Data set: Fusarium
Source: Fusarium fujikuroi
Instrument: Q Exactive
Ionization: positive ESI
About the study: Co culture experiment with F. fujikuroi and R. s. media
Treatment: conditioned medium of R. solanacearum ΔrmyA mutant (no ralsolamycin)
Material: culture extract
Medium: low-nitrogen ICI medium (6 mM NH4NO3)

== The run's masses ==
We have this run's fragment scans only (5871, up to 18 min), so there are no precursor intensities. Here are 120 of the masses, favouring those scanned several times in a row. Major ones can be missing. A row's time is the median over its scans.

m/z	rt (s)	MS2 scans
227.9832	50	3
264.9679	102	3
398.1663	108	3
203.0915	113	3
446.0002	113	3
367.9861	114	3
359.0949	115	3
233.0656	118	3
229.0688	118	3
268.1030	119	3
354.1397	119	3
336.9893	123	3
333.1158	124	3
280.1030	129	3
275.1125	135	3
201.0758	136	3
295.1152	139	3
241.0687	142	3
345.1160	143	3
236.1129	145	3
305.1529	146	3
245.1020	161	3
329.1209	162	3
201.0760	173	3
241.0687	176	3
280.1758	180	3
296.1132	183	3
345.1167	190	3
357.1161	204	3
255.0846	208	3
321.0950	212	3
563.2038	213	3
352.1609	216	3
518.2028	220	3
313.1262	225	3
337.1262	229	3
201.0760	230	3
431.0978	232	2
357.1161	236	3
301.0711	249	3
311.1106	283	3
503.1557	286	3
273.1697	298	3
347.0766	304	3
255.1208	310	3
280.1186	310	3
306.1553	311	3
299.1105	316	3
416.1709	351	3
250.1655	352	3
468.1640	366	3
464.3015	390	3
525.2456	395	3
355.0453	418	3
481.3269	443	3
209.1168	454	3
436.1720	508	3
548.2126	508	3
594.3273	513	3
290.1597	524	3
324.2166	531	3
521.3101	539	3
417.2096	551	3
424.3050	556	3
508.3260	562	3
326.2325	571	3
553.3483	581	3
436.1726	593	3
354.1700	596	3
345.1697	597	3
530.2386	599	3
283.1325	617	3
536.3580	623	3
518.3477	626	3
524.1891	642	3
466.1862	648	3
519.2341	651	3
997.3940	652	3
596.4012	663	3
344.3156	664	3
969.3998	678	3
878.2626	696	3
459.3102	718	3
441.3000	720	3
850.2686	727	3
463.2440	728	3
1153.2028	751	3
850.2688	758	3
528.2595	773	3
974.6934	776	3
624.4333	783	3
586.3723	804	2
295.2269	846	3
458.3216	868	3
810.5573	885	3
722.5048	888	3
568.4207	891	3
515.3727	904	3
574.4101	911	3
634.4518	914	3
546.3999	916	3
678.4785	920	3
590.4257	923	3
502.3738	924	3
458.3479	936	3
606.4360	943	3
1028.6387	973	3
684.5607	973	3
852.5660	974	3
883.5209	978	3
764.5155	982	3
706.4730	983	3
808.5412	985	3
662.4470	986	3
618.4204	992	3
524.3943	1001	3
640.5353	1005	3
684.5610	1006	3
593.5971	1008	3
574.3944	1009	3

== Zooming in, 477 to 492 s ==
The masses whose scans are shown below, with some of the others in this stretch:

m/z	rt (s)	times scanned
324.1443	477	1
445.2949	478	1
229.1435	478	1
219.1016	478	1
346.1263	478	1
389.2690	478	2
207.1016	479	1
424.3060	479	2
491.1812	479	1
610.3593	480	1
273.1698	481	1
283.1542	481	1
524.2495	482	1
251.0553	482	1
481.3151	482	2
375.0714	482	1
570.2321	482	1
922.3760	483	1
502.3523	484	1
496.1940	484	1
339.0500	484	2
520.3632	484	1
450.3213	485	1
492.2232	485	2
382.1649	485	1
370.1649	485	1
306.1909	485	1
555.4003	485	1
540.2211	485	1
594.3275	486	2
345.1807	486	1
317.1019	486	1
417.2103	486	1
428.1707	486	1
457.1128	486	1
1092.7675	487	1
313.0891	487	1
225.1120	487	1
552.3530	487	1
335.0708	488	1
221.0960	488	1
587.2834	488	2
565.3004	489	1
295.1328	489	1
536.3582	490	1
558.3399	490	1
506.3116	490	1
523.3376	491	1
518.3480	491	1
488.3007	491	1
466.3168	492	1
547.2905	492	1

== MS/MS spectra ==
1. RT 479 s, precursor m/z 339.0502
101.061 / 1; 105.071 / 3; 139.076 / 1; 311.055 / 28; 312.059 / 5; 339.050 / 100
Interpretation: Tentative formulas, best first: C18H11O7+ 0.78. Top candidate: [M+H]+ of C18H10O7. Low-mass fragments fit 105.071 C8H9+.

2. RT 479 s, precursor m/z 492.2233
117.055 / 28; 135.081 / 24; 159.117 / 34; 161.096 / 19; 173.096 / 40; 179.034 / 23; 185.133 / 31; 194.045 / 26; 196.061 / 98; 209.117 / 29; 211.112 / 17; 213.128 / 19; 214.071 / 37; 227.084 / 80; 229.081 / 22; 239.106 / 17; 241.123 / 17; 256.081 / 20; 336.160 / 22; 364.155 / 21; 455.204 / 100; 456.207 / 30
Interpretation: Ion formula probably C25H34NO9+. A better scan would help confirm this.
Fragment ions: 364.155: C22H22NO4+; 241.123: C16H17O2+; 214.071: C9H12NO5+; 213.128: C15H17O+; 211.112: C15H15O+; 196.061: C9H10NO4+; 194.045: C9H8NO4+; 185.133: C14H17+; 179.034: C9H7O4+; 173.096: C12H13O+; 161.096: C11H13O+; 159.117: C12H15+; 135.081: C9H11O+; 117.055: C5H9O3+

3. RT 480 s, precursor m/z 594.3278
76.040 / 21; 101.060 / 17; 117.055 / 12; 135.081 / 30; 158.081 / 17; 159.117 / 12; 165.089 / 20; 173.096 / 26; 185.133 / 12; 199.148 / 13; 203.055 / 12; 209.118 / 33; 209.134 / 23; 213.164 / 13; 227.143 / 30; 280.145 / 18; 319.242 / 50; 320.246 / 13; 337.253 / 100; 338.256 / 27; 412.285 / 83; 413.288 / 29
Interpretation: Low-mass fragments fit 159.117 C12H15+, 135.081 C9H11O+, 117.055 C5H9O3+, 101.060 C5H9O2+, 76.040 C2H6NO2+.

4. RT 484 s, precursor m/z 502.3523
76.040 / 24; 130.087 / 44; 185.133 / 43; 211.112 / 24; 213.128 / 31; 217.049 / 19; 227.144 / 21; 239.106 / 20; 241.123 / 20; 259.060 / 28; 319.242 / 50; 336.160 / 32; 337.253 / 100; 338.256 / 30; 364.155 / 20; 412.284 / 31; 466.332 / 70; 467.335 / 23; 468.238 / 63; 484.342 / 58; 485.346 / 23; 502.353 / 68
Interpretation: Mass differences fit 2 H2O to 466.332. Low-mass fragments fit 130.087 C6H12NO2+, 76.040 C2H6NO2+.

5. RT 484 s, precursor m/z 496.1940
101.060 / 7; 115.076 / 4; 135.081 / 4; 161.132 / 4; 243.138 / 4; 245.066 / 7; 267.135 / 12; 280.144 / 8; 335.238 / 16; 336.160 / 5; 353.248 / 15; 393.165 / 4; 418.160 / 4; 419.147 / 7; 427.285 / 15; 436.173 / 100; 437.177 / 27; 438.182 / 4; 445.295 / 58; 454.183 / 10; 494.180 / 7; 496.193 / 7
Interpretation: Ion formula probably C25H31NNaO8+.
Fragment ions: 496.193: C25H31NNaO8+ precursor; 454.183: C23H29NNaO7+; 436.173: C23H27NNaO6+; 419.147: C23H24NaO6+; 336.160: C21H22NO3+; 267.135: C16H20NaO2+; 245.066: C10H13O7+; 243.138: C16H19O2+; 161.132: C12H17+; 115.076: C6H11O2+; 101.060: C5H9O2+

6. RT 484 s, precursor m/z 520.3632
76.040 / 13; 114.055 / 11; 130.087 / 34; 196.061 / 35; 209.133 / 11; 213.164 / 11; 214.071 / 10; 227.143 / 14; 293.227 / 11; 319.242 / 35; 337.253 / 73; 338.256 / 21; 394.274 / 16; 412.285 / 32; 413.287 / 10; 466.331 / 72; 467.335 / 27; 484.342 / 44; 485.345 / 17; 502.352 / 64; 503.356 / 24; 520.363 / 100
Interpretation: Ion formula probably C30H50NO6+. This ion alone may not settle the call.
Fragment ions: 520.363: C30H50NO6+ precursor; 484.342: C30H46NO4+; 412.285: C23H40O6+•; 394.274: C23H38O5+•; 227.143: C16H19O+; 214.071: C9H12NO5+; 213.164: C16H21+; 209.133: C16H17+; 196.061: C9H10NO4+; 130.087: C6H12NO2+; 114.055: C5H8NO2+; 76.040: C2H6NO2+

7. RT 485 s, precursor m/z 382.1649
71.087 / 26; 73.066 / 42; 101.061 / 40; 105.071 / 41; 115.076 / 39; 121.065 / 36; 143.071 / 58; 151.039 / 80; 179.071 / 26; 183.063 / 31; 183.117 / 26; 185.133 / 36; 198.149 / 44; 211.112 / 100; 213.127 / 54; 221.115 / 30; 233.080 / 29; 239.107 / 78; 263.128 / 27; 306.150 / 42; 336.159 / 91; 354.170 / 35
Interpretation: Ion formula probably C22H24NO5+.
Fragment ions: 354.170: C21H24NO4+; 336.159: C21H22NO3+; 306.150: C20H20NO2+; 263.128: C15H19O4+; 239.107: C16H15O2+; 213.127: C15H17O+; 211.112: C15H15O+; 185.133: C14H17+; 183.117: C14H15+; 179.071: C10H11O3+; 151.039: C8H7O3+; 143.071: C7H11O3+; 121.065: C8H9O+; 115.076: C6H11O2+; 105.071: C8H9+; 101.061: C5H9O2+; 73.066: C4H9O+; 71.087: C5H11+

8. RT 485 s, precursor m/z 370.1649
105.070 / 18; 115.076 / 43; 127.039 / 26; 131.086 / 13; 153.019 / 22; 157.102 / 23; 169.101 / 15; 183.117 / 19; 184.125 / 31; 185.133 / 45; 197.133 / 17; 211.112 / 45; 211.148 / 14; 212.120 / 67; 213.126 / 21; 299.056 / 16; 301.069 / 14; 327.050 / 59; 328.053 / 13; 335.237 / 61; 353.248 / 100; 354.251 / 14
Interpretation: Low-mass fragments fit 169.101 C13H13+, 157.102 C12H13+, 131.086 C10H11+, 127.039 C6H7O3+, 115.076 C6H11O2+, 105.070 C8H9+.

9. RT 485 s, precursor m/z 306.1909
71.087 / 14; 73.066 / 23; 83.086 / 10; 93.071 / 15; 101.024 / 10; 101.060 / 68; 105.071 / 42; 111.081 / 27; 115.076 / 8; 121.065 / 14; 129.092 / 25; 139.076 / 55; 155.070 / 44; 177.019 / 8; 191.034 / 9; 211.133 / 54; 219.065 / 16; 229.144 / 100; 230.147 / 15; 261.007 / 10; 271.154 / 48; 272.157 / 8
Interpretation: Ion C14H28NO6+, likely [M+NH4]+ of C14H24O6; structure open.
Fragment ions: 271.154: C14H23O5+; 229.144: C12H21O4+; 211.133: C12H19O3+; 155.070: C8H11O3+; 139.076: C8H11O2+; 129.092: C7H13O2+; 121.065: C8H9O+; 115.076: C6H11O2+; 111.081: C7H11O+; 105.071: C8H9+; 101.060: C5H9O2+; 101.024: C4H5O3+; 93.071: C7H9+; 83.086: C6H11+; 73.066: C4H9O+; 71.087: C5H11+

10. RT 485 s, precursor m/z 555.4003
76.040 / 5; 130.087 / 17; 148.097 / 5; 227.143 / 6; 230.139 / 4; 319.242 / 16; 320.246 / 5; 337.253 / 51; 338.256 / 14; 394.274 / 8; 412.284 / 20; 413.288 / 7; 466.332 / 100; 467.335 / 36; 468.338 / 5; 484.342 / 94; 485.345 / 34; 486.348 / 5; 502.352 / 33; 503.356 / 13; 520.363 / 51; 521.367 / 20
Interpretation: Ion C30H55N2O7+, likely [M+NH4]+ of C30H51NO7; structure open. Class: Steroids and steroid derivatives.
Fragment ions: 520.363: C30H50NO6+; 502.352: C30H48NO5+; 466.332: C30H44NO3+; 412.284: C23H40O6+•; 230.139: C11H20NO4+; 227.143: C16H19O+; 148.097: C6H14NO3+; 130.087: C6H12NO2+; 76.040: C2H6NO2+

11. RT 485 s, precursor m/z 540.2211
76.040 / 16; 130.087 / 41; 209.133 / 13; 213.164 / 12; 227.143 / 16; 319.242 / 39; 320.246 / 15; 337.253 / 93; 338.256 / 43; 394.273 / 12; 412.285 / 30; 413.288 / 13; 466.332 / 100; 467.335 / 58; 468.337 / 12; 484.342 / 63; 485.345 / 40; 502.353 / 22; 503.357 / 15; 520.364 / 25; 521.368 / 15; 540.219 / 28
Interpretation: Low-mass fragments fit 130.087 C6H12NO2+, 76.040 C2H6NO2+.

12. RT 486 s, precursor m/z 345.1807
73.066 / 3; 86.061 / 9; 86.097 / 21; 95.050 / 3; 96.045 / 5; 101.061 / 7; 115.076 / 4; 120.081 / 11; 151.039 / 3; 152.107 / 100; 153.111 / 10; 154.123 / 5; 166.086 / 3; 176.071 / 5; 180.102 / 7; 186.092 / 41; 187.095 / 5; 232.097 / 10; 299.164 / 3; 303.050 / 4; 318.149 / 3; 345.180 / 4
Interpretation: Ion C19H25N2O4+, likely [M+H]+ of C19H24N2O4; structure open. Class: Carboxylic acids and derivatives.
Fragment ions: 345.180: C19H25N2O4+ precursor; 232.097: C13H14NO3+; 186.092: C12H12NO+; 180.102: C10H14NO2+; 176.071: C10H10NO2+; 154.123: C9H16NO+; 152.107: C9H14NO+; 120.081: C8H10N+; 101.061: C5H9O2+; 96.045: C5H6NO+; 86.097: C5H12N+; 86.061: C4H8NO+

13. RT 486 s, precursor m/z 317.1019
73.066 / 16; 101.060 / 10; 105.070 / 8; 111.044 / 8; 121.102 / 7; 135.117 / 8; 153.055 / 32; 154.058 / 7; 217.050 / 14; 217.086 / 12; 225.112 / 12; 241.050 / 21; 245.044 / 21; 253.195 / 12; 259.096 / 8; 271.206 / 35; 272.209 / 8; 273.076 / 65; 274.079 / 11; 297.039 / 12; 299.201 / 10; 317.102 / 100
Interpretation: Ion C17H17O6+, likely [M+H]+ of C17H16O6; structure open.
Fragment ions: 317.102: C17H17O6+ precursor; 273.076: C15H13O5+; 245.044: C13H9O5+; 241.050: C14H9O4+; 217.050: C12H9O4+; 153.055: C8H9O3+; 121.102: C9H13+; 111.044: C6H7O2+; 105.070: C8H9+; 101.060: C5H9O2+; 73.066: C4H9O+

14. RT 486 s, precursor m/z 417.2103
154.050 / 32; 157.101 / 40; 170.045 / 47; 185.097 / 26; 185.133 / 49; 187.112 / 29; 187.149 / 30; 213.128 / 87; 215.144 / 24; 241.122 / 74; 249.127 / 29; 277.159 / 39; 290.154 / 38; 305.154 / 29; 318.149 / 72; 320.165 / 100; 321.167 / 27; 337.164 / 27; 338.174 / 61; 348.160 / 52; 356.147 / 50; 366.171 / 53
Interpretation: Probably not a sample metabolite as such: calcium adduct ion, CaC18H37N2O4S+.

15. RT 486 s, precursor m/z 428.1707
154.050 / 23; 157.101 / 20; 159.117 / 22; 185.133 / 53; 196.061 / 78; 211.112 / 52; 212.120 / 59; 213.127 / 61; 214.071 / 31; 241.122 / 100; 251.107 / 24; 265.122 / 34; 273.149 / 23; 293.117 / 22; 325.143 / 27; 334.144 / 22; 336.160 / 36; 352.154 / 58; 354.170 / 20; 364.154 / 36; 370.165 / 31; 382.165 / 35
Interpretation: Probably not a sample metabolite as such: calcium adduct ion, CaC17H30N3O7+.

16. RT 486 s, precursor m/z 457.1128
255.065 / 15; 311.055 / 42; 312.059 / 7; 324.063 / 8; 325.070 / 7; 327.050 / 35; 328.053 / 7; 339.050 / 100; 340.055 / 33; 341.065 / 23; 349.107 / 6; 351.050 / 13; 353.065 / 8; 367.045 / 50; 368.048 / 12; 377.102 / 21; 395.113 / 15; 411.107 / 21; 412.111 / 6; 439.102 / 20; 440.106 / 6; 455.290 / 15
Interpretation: The ion is C23H21O10+.
Fragment ions: 439.102: C23H19O9+; 411.107: C22H19O8+; 395.113: C22H19O7+; 377.102: C22H17O6+; 367.045: C19H11O8+; 349.107: C21H17O5+; 339.050: C18H11O7+; 327.050: C17H11O7+; 311.055: C17H11O6+

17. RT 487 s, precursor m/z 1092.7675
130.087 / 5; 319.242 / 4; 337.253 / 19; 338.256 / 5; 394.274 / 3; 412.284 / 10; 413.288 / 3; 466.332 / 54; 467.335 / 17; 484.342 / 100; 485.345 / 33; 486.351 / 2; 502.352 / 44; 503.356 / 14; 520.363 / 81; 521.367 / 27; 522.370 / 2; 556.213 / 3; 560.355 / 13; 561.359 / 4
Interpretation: Comes out with scan 10, and the two masses fit one molecule, C30H51NO7, as [M+NH4]+ there and [2M+NH4]+ here. That would make the ion C60H106N3O14+.
Fragment ions: 466.332: C30H44NO3+; 412.284: C26H38NO3+; 319.242: C24H31+; 130.087: C6H12NO2+

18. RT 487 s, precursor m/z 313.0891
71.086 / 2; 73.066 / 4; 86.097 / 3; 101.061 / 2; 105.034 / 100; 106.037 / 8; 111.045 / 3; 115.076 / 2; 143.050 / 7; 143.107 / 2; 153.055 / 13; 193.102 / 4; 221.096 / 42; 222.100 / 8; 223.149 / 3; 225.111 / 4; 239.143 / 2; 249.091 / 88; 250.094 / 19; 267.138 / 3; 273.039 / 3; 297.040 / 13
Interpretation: Tentative formulas, best first: C18H17O3S+ 0.42.

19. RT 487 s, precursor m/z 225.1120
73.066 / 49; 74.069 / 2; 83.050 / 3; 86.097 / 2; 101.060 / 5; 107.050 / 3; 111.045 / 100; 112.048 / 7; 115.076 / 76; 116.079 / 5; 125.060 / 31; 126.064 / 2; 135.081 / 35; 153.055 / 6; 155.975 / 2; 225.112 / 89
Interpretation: Ion C12H17O4+, likely [M+H]+ of C12H16O4; structure open.
Fragment ions: 225.112: C12H17O4+ precursor; 153.055: C8H9O3+; 135.081: C9H11O+; 125.060: C7H9O2+; 115.076: C6H11O2+; 111.045: C6H7O2+; 101.060: C5H9O2+; 73.066: C4H9O+

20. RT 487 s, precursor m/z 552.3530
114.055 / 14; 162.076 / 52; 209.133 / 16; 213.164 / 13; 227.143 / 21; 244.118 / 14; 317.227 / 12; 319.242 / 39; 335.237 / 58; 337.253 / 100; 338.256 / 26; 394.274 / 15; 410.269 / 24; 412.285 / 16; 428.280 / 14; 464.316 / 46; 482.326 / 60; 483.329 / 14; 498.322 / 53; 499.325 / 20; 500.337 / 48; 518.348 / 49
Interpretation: Ion C30H50NO8+, likely [M+H]+ of C30H49NO8; structure open.

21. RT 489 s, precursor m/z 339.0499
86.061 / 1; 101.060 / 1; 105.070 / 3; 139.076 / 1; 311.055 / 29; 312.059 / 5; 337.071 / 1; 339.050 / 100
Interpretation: Tentative formulas, best first: C18H11O7+ 0.82. Top candidate: [M+H]+ of C18H10O7. Mass differences fit CO to 311.055. Low-mass fragments fit 105.070 C8H9+.

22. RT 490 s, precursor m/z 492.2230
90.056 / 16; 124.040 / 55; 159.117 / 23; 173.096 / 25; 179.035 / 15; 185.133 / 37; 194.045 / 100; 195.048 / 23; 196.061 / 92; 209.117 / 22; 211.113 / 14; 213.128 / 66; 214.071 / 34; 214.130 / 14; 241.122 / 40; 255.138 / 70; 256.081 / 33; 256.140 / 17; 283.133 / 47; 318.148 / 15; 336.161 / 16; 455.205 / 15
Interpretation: Ion C25H34NO9+, likely [M+H]+ of C25H33NO9; structure open.
Fragment ions: 318.148: C18H22O5+•; 283.133: C18H19O3+; 255.138: C17H19O2+; 241.122: C16H17O2+; 214.071: C9H12NO5+; 213.128: C15H17O+; 211.113: C15H15O+; 209.117: C12H17O3+; 196.061: C9H10NO4+; 194.045: C9H8NO4+; 185.133: C14H17+; 179.035: C9H7O4+; 173.096: C12H13O+; 159.117: C12H15+; 124.040: C6H6NO2+; 90.056: C3H8NO2+

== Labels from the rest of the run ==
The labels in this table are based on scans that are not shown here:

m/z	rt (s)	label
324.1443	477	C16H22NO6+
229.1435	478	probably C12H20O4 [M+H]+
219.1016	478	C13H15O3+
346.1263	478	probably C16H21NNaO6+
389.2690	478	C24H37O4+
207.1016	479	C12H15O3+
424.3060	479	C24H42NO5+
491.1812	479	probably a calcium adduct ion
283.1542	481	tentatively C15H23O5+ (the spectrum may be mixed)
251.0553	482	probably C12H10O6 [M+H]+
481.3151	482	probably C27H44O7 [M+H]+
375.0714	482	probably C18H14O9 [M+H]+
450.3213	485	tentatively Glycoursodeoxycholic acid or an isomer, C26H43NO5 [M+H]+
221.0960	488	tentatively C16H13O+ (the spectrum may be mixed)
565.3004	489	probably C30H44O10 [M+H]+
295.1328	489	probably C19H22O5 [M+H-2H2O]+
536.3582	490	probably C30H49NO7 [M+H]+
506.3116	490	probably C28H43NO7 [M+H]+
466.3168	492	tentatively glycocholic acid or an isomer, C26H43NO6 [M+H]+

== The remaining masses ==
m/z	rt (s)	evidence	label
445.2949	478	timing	probably [M+H-2H2O]+ of the molecule that gives 481.3151 (C27H44O7)
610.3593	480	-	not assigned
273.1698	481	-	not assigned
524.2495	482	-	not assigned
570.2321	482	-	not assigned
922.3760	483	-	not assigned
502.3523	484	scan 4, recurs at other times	not assigned (perhaps background, or a peak's tail)
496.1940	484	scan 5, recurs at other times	tentatively C25H31NNaO8+ (perhaps background, or a peak's tail)
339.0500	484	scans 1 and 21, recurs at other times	not assigned (perhaps background, or a peak's tail)
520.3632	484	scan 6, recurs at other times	tentatively C30H50NO6+ (perhaps background, or a peak's tail)
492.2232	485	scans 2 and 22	probably C25H33NO9 [M+H]+
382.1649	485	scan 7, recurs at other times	tentatively C22H24NO5+ (perhaps background, or a peak's tail)
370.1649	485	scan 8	not assigned
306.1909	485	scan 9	probably C14H24O6 [M+NH4]+
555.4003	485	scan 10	probably C30H51NO7 [M+NH4]+
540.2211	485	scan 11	not assigned
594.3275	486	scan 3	not assigned
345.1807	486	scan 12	probably C19H24N2O4 [M+H]+
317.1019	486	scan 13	probably C17H16O6 [M+H]+
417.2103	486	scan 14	probably a calcium adduct ion
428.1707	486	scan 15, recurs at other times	probably a calcium adduct ion (perhaps background, or a peak's tail)
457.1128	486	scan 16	C23H21O10+
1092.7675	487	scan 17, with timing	probably [2M+NH4]+ of the molecule that gives 555.4003 (C30H51NO7)
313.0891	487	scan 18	not assigned
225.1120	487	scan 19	probably C12H16O4 [M+H]+
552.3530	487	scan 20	probably C30H49NO8 [M+H]+
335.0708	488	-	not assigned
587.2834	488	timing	probably [M+Na]+ of the molecule that gives 565.3004 (C30H44O10)
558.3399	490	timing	probably [M+Na]+ of the molecule that gives 536.3582 (C30H49NO7)
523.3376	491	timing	probably [M+NH4]+ of the molecule that gives 506.3116 (C28H43NO7)
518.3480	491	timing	probably [M+H-H2O]+ of the molecule that gives 536.3582 (C30H49NO7)
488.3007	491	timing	probably [M+Na]+ of the molecule that gives 466.3168 (tentatively glycocholic acid or an isomer)
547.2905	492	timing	probably [M+H-H2O]+ of the molecule that gives 565.3004 (C30H44O10)

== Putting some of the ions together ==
- At 482 s, 2 masses probably come from one molecule, C27H44O7: 481.3151 [M+H]+ and 445.2949 [M+H-2H2O]+.
- At 485 s, 2 masses probably come from one molecule, C30H51NO7: 555.4003 [M+NH4]+ and 1092.7675 [2M+NH4]+.
- At 489 s, 3 masses probably come from one molecule, C30H44O10: 565.3004 [M+H]+, 587.2834 [M+Na]+ and 547.2905 [M+H-H2O]+.
- At 490 s, 3 masses probably come from one molecule, C30H49NO7: 536.3582 [M+H]+, 558.3399 [M+Na]+ and 518.3480 [M+H-H2O]+.
- At 490 s, 2 masses probably come from one molecule, C28H43NO7: 506.3116 [M+H]+ and 523.3376 [M+NH4]+.
- At 492 s, 2 masses probably come from one molecule, tentatively glycocholic acid or an isomer (C26H43NO6): 466.3168 [M+H]+ and 488.3007 [M+Na]+.